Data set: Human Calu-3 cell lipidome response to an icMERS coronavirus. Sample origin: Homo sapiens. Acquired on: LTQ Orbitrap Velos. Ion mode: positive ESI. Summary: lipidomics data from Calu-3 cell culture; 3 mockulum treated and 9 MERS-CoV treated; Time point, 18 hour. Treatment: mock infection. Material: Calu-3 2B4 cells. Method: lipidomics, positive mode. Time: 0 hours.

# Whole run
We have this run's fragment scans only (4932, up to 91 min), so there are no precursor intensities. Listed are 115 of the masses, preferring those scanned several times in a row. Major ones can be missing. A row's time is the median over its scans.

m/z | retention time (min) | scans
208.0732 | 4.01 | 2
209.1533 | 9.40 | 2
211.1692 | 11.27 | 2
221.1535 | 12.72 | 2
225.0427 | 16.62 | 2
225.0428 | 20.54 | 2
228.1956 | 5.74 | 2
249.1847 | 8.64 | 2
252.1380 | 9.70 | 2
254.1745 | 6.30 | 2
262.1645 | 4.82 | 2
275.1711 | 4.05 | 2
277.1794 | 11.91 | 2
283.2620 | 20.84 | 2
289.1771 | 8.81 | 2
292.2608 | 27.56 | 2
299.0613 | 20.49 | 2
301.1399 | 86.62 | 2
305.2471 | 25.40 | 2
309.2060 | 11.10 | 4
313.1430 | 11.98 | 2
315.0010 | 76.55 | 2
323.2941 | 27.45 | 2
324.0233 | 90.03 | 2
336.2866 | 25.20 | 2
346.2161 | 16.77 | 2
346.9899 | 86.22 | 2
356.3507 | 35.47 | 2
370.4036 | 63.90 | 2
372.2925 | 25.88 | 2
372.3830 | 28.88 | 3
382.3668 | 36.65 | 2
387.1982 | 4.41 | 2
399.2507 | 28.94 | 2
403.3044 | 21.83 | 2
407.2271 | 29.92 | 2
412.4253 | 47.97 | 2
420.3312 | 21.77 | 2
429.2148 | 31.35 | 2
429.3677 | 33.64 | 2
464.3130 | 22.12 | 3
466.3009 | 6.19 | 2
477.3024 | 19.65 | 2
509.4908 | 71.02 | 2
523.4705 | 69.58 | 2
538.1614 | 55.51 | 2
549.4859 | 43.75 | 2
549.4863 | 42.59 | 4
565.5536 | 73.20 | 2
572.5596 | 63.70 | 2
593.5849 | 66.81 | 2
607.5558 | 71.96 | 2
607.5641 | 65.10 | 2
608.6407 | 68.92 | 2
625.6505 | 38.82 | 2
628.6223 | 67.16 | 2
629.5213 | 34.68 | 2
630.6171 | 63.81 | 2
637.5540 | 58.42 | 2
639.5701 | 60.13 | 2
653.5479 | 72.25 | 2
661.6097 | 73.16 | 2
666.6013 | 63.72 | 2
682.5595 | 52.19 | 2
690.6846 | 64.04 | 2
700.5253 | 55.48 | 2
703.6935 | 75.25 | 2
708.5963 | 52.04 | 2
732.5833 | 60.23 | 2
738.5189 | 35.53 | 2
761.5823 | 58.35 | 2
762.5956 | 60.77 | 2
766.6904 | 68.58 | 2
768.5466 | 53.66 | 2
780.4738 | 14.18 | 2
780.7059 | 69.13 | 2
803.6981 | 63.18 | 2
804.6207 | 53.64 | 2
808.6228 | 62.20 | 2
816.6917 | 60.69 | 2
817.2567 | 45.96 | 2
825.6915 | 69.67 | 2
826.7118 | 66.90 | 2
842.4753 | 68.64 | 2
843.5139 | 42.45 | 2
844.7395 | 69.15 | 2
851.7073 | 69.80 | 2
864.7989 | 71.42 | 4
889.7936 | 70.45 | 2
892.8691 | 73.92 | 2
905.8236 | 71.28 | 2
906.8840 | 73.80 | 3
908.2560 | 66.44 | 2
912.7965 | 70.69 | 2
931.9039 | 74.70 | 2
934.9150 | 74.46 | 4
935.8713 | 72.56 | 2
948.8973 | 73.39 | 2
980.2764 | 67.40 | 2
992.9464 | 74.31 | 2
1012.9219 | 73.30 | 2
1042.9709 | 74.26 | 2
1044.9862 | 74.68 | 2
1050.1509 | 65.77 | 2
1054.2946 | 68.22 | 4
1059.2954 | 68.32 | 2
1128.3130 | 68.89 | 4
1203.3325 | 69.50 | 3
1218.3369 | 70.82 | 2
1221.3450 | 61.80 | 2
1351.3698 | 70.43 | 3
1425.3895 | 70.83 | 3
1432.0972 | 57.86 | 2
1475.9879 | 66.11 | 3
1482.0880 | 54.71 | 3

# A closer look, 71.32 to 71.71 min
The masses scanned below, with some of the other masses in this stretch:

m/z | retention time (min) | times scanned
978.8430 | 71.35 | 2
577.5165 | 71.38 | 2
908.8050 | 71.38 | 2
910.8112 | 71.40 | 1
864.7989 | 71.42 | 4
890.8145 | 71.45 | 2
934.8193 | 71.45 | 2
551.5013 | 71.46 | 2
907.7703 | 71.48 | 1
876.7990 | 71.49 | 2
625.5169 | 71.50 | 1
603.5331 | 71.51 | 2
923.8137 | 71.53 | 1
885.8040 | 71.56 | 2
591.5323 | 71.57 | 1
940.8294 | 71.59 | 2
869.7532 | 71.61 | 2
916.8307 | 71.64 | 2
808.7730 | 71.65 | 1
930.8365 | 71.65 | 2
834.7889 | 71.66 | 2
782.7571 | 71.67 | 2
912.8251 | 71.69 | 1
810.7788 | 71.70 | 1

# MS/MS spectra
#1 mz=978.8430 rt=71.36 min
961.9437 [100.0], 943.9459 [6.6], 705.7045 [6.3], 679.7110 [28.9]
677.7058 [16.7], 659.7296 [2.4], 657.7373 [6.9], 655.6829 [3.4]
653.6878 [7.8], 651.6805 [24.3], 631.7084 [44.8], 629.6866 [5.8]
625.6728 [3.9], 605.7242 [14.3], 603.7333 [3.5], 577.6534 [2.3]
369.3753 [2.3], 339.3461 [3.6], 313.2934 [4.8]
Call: Assigned product ions: 679.7110 C49H91+, 651.6805 C47H87+, 631.7084 C45H91+. Best ion formula, uncertain: C63H112NO6+.

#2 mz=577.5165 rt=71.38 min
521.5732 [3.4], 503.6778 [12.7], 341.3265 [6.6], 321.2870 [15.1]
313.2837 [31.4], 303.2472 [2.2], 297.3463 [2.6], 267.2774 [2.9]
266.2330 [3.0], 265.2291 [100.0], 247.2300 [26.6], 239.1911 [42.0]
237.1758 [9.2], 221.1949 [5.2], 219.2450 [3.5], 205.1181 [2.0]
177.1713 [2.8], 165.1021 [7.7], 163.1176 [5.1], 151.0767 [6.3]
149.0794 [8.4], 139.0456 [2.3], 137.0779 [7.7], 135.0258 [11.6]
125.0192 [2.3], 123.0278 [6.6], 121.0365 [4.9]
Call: Best ion formula, uncertain: C37H69O4+. This scan alone may not settle the call. Some main peaks are unassigned, so the spectrum may be mixed.

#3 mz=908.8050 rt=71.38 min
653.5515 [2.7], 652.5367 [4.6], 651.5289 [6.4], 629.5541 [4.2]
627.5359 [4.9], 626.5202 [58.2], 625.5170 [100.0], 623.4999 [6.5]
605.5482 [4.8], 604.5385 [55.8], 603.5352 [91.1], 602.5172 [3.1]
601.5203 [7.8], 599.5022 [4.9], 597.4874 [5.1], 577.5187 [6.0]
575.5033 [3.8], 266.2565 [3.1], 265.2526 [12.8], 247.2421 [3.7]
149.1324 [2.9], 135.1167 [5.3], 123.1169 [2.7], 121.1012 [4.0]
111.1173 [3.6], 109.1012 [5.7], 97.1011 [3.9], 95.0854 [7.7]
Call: Best ion formula, uncertain: C59H106NO5+. This ion alone may not settle the call.

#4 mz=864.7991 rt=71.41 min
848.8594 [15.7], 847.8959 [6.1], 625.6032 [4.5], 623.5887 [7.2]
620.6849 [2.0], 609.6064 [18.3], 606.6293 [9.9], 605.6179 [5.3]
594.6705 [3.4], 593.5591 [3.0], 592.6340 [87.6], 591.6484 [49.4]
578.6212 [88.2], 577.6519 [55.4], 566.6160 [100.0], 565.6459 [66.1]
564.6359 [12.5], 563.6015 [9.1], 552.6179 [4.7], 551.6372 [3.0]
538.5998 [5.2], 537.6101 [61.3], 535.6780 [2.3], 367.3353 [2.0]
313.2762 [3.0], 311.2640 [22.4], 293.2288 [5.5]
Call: Best ion formula, uncertain: C54H106NO6+.

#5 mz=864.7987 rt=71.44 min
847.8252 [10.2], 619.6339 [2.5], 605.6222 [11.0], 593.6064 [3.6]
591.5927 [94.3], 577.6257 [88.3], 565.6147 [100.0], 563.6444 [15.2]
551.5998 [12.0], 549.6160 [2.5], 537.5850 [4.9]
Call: The ion is C54H106NO6+. Class: Glycerolipids. This scan alone may not settle the call.

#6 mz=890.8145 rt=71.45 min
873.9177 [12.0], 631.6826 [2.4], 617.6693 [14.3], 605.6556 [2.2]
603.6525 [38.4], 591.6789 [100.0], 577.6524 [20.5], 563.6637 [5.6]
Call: The ion is C56H108NO6+. This scan alone may not settle the call.

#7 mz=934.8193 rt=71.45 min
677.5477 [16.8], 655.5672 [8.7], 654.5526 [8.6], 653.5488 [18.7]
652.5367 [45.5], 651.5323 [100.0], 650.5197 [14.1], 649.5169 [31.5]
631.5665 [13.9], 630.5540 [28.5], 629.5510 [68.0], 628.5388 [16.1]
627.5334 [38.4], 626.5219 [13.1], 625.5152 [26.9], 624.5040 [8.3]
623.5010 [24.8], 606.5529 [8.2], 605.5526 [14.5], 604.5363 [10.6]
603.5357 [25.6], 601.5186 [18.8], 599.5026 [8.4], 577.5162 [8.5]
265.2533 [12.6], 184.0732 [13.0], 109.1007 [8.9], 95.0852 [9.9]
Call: Assigned product ions: 651.5323 C43H71O4+, 629.5510 C41H73O4+, 627.5334 C41H71O4+. Best ion formula, uncertain: C61H108NO5+.

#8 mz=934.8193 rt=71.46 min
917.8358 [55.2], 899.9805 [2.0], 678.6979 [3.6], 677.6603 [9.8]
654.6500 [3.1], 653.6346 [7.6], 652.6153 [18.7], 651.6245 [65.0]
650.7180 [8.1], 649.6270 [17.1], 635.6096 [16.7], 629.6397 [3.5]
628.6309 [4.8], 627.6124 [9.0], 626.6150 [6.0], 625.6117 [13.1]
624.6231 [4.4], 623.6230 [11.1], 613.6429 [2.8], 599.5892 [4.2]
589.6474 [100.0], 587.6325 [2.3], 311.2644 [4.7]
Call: Best ion formula, uncertain: C61H108NO5+. This scan alone may not settle the call.

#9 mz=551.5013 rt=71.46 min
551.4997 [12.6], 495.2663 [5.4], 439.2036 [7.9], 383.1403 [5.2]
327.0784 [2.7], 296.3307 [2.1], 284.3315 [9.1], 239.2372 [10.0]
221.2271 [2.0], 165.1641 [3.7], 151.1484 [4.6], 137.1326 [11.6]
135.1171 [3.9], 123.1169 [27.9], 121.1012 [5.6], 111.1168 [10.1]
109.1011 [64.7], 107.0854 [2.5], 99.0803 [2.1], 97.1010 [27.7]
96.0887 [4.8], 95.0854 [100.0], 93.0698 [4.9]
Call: Peaks explained: 123.1169 C9H15+, 109.1011 C8H13+, 97.1010 C7H13+, 95.0854 C7H11+. The ion is C35H67O4+.

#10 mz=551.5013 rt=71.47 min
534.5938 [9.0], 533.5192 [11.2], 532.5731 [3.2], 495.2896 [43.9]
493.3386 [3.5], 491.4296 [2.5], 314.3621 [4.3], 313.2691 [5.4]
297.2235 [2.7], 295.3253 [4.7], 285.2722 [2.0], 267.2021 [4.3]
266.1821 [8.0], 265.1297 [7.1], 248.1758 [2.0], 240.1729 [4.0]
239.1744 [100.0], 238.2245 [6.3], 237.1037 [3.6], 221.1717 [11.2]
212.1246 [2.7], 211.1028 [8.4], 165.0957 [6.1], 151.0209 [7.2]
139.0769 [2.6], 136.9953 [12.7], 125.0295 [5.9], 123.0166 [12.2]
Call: The ion is C35H67O4+. This scan alone may not settle the call. Some main peaks are unassigned, so the spectrum may be mixed.

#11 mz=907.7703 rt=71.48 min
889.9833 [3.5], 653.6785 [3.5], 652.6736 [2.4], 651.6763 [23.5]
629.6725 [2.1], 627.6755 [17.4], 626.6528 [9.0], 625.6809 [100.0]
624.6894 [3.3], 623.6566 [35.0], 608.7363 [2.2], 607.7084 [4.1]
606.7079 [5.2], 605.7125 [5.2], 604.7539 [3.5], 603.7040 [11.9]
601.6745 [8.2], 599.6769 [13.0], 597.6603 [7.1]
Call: The ion is C57H104NaO6+. This scan alone may not settle the call.

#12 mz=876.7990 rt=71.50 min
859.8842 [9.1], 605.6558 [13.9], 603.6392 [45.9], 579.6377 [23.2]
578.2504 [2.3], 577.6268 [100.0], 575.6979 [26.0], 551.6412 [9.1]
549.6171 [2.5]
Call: The ion is C55H106NO6+. This scan alone may not settle the call.

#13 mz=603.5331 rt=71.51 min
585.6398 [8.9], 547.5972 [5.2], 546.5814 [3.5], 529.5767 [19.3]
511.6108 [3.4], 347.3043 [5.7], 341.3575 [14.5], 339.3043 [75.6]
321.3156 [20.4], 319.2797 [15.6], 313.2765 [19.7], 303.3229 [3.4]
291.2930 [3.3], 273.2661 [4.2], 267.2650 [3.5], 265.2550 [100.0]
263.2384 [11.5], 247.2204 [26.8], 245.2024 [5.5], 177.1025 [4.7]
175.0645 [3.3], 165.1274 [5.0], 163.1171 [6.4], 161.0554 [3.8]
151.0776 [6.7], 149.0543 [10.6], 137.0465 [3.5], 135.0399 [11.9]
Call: Fragments: 321.3156 C22H41O+, 263.2384 C18H31O+, 165.1274 C11H17O+. Best ion formula, uncertain: C39H71O4+.

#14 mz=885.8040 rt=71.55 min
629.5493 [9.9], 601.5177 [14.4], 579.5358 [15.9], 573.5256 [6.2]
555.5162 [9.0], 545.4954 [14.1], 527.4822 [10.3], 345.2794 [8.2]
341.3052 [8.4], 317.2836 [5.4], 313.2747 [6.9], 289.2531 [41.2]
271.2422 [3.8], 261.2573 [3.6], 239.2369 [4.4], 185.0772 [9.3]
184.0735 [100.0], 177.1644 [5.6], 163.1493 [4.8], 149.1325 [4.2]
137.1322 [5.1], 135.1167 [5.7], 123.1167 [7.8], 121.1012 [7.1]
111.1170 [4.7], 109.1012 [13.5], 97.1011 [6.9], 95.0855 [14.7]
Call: Small ions: 123.1167 C9H15+, 121.1012 C9H13+, 109.1012 C8H13+, 97.1011 C7H13+, 95.0855 C7H11+. Formula: undetermined. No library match.

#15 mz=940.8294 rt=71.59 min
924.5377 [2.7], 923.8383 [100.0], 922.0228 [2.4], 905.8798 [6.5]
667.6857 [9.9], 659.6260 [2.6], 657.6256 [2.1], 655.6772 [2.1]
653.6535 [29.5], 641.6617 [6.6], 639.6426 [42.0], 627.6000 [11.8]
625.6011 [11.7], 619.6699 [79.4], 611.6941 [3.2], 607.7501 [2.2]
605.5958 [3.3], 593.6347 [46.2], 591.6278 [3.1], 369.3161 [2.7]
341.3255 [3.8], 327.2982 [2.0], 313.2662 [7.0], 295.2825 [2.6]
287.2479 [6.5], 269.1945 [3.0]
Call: Fragments: 641.6617 C45H85O+, 639.6426 C45H83O+. Best ion formula, uncertain: C60H110NO6+.

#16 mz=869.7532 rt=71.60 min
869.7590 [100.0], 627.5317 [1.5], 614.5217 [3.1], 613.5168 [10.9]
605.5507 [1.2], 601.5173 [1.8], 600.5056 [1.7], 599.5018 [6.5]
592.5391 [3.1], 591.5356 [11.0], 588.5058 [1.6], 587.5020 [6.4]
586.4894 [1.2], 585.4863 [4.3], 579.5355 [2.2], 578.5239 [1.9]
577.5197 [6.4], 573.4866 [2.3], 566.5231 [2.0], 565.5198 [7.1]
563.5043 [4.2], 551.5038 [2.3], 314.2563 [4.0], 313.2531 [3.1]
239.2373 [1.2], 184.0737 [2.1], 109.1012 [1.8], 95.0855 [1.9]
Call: Fragment formulas: 613.5168 C38H70NaO4+, 599.5018 C37H68NaO4+, 585.4863 C36H66NaO4+, 313.2531 C22H33O+. Likely formula C54H102O6 ([M+Na]+, ion C54H102NaO6+). Class: Glycerolipids.

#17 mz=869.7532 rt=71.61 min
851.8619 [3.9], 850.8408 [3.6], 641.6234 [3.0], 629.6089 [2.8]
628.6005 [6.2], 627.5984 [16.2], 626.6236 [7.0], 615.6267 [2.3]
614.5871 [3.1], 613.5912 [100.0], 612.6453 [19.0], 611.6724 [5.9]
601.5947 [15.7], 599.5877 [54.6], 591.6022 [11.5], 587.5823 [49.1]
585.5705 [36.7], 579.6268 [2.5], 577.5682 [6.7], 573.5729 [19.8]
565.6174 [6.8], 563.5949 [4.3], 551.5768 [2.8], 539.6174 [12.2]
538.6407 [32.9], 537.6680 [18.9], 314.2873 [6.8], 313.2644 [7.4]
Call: The ion is C54H102NaO6+. This scan alone may not settle the call.

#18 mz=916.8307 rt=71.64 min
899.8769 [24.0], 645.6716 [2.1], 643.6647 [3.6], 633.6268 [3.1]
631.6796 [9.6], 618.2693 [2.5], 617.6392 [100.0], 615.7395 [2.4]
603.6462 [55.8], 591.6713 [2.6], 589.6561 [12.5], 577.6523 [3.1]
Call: Best ion formula, uncertain: C58H110NO6+.

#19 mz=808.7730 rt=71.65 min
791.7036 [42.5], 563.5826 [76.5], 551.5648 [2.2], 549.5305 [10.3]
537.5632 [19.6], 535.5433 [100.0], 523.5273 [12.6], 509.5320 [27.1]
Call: Best ion formula, uncertain: C51H102NO5+. This scan alone may not settle the call.

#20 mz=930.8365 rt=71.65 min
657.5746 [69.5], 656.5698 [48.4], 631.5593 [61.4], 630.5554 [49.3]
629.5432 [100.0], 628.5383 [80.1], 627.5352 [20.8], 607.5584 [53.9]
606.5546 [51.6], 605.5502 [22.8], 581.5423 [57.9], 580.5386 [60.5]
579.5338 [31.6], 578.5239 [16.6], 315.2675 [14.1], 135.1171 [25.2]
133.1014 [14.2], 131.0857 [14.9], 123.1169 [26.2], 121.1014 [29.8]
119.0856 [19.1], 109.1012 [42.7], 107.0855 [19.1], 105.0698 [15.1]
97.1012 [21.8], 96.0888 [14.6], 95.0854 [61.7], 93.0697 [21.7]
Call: Best ion formula, uncertain: C59H110NO6+. The selected precursor is its M+2 isotope peak.

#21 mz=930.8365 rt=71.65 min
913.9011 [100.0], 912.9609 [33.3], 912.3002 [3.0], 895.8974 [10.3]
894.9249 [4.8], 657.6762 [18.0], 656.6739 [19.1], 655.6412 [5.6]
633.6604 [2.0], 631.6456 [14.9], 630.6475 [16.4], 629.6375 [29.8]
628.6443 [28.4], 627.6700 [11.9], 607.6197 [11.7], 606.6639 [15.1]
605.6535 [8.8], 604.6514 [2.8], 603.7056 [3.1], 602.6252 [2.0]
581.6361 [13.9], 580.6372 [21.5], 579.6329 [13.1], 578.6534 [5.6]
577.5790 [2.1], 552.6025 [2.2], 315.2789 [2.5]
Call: The ion is C59H110NO6+. The selected precursor is its M+2 isotope peak.

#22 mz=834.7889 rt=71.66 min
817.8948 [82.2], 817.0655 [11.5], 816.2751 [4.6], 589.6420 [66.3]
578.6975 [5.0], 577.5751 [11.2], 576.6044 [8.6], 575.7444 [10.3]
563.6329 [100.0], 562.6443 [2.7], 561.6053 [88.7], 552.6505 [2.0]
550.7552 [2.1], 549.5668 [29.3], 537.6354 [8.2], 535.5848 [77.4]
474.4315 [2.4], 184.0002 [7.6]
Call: Best ion formula, uncertain: C53H104NO5+.

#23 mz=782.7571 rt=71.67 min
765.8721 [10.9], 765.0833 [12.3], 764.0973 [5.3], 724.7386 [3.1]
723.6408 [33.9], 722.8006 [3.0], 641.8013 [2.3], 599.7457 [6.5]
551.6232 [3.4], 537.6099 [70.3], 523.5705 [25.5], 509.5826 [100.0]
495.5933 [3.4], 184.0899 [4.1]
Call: The ion is C49H100NO5+. This scan alone may not settle the call.

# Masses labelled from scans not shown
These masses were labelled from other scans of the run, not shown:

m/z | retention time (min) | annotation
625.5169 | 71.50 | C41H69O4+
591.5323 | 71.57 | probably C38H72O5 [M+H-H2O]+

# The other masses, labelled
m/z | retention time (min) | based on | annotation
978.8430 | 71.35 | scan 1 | tentatively C63H112NO6+
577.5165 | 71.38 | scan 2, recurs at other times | tentatively C37H69O4+ (the spectrum may be mixed) (perhaps background, or a peak's tail)
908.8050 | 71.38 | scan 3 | tentatively C59H106NO5+
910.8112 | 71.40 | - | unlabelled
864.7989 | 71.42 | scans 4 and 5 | tentatively C54H106NO6+
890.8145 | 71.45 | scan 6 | probably C56H108NO6+
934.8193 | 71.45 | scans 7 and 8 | tentatively C61H108NO5+
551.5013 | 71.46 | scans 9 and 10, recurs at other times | C35H67O4+ (perhaps background, or a peak's tail)
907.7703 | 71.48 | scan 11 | probably C57H104NaO6+
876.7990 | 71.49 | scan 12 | probably C55H106NO6+
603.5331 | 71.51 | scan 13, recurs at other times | tentatively C39H71O4+ (perhaps background, or a peak's tail)
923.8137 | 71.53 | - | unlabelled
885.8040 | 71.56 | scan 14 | unlabelled
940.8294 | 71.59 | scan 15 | tentatively C60H110NO6+
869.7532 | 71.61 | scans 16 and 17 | probably C54H102O6 [M+Na]+
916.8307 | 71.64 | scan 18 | tentatively C58H110NO6+
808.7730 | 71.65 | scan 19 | tentatively C51H102NO5+
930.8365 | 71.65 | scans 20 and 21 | perhaps an isotope peak of C59H110NO6+
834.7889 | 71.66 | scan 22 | tentatively C53H104NO5+
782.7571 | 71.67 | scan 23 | probably C49H100NO5+
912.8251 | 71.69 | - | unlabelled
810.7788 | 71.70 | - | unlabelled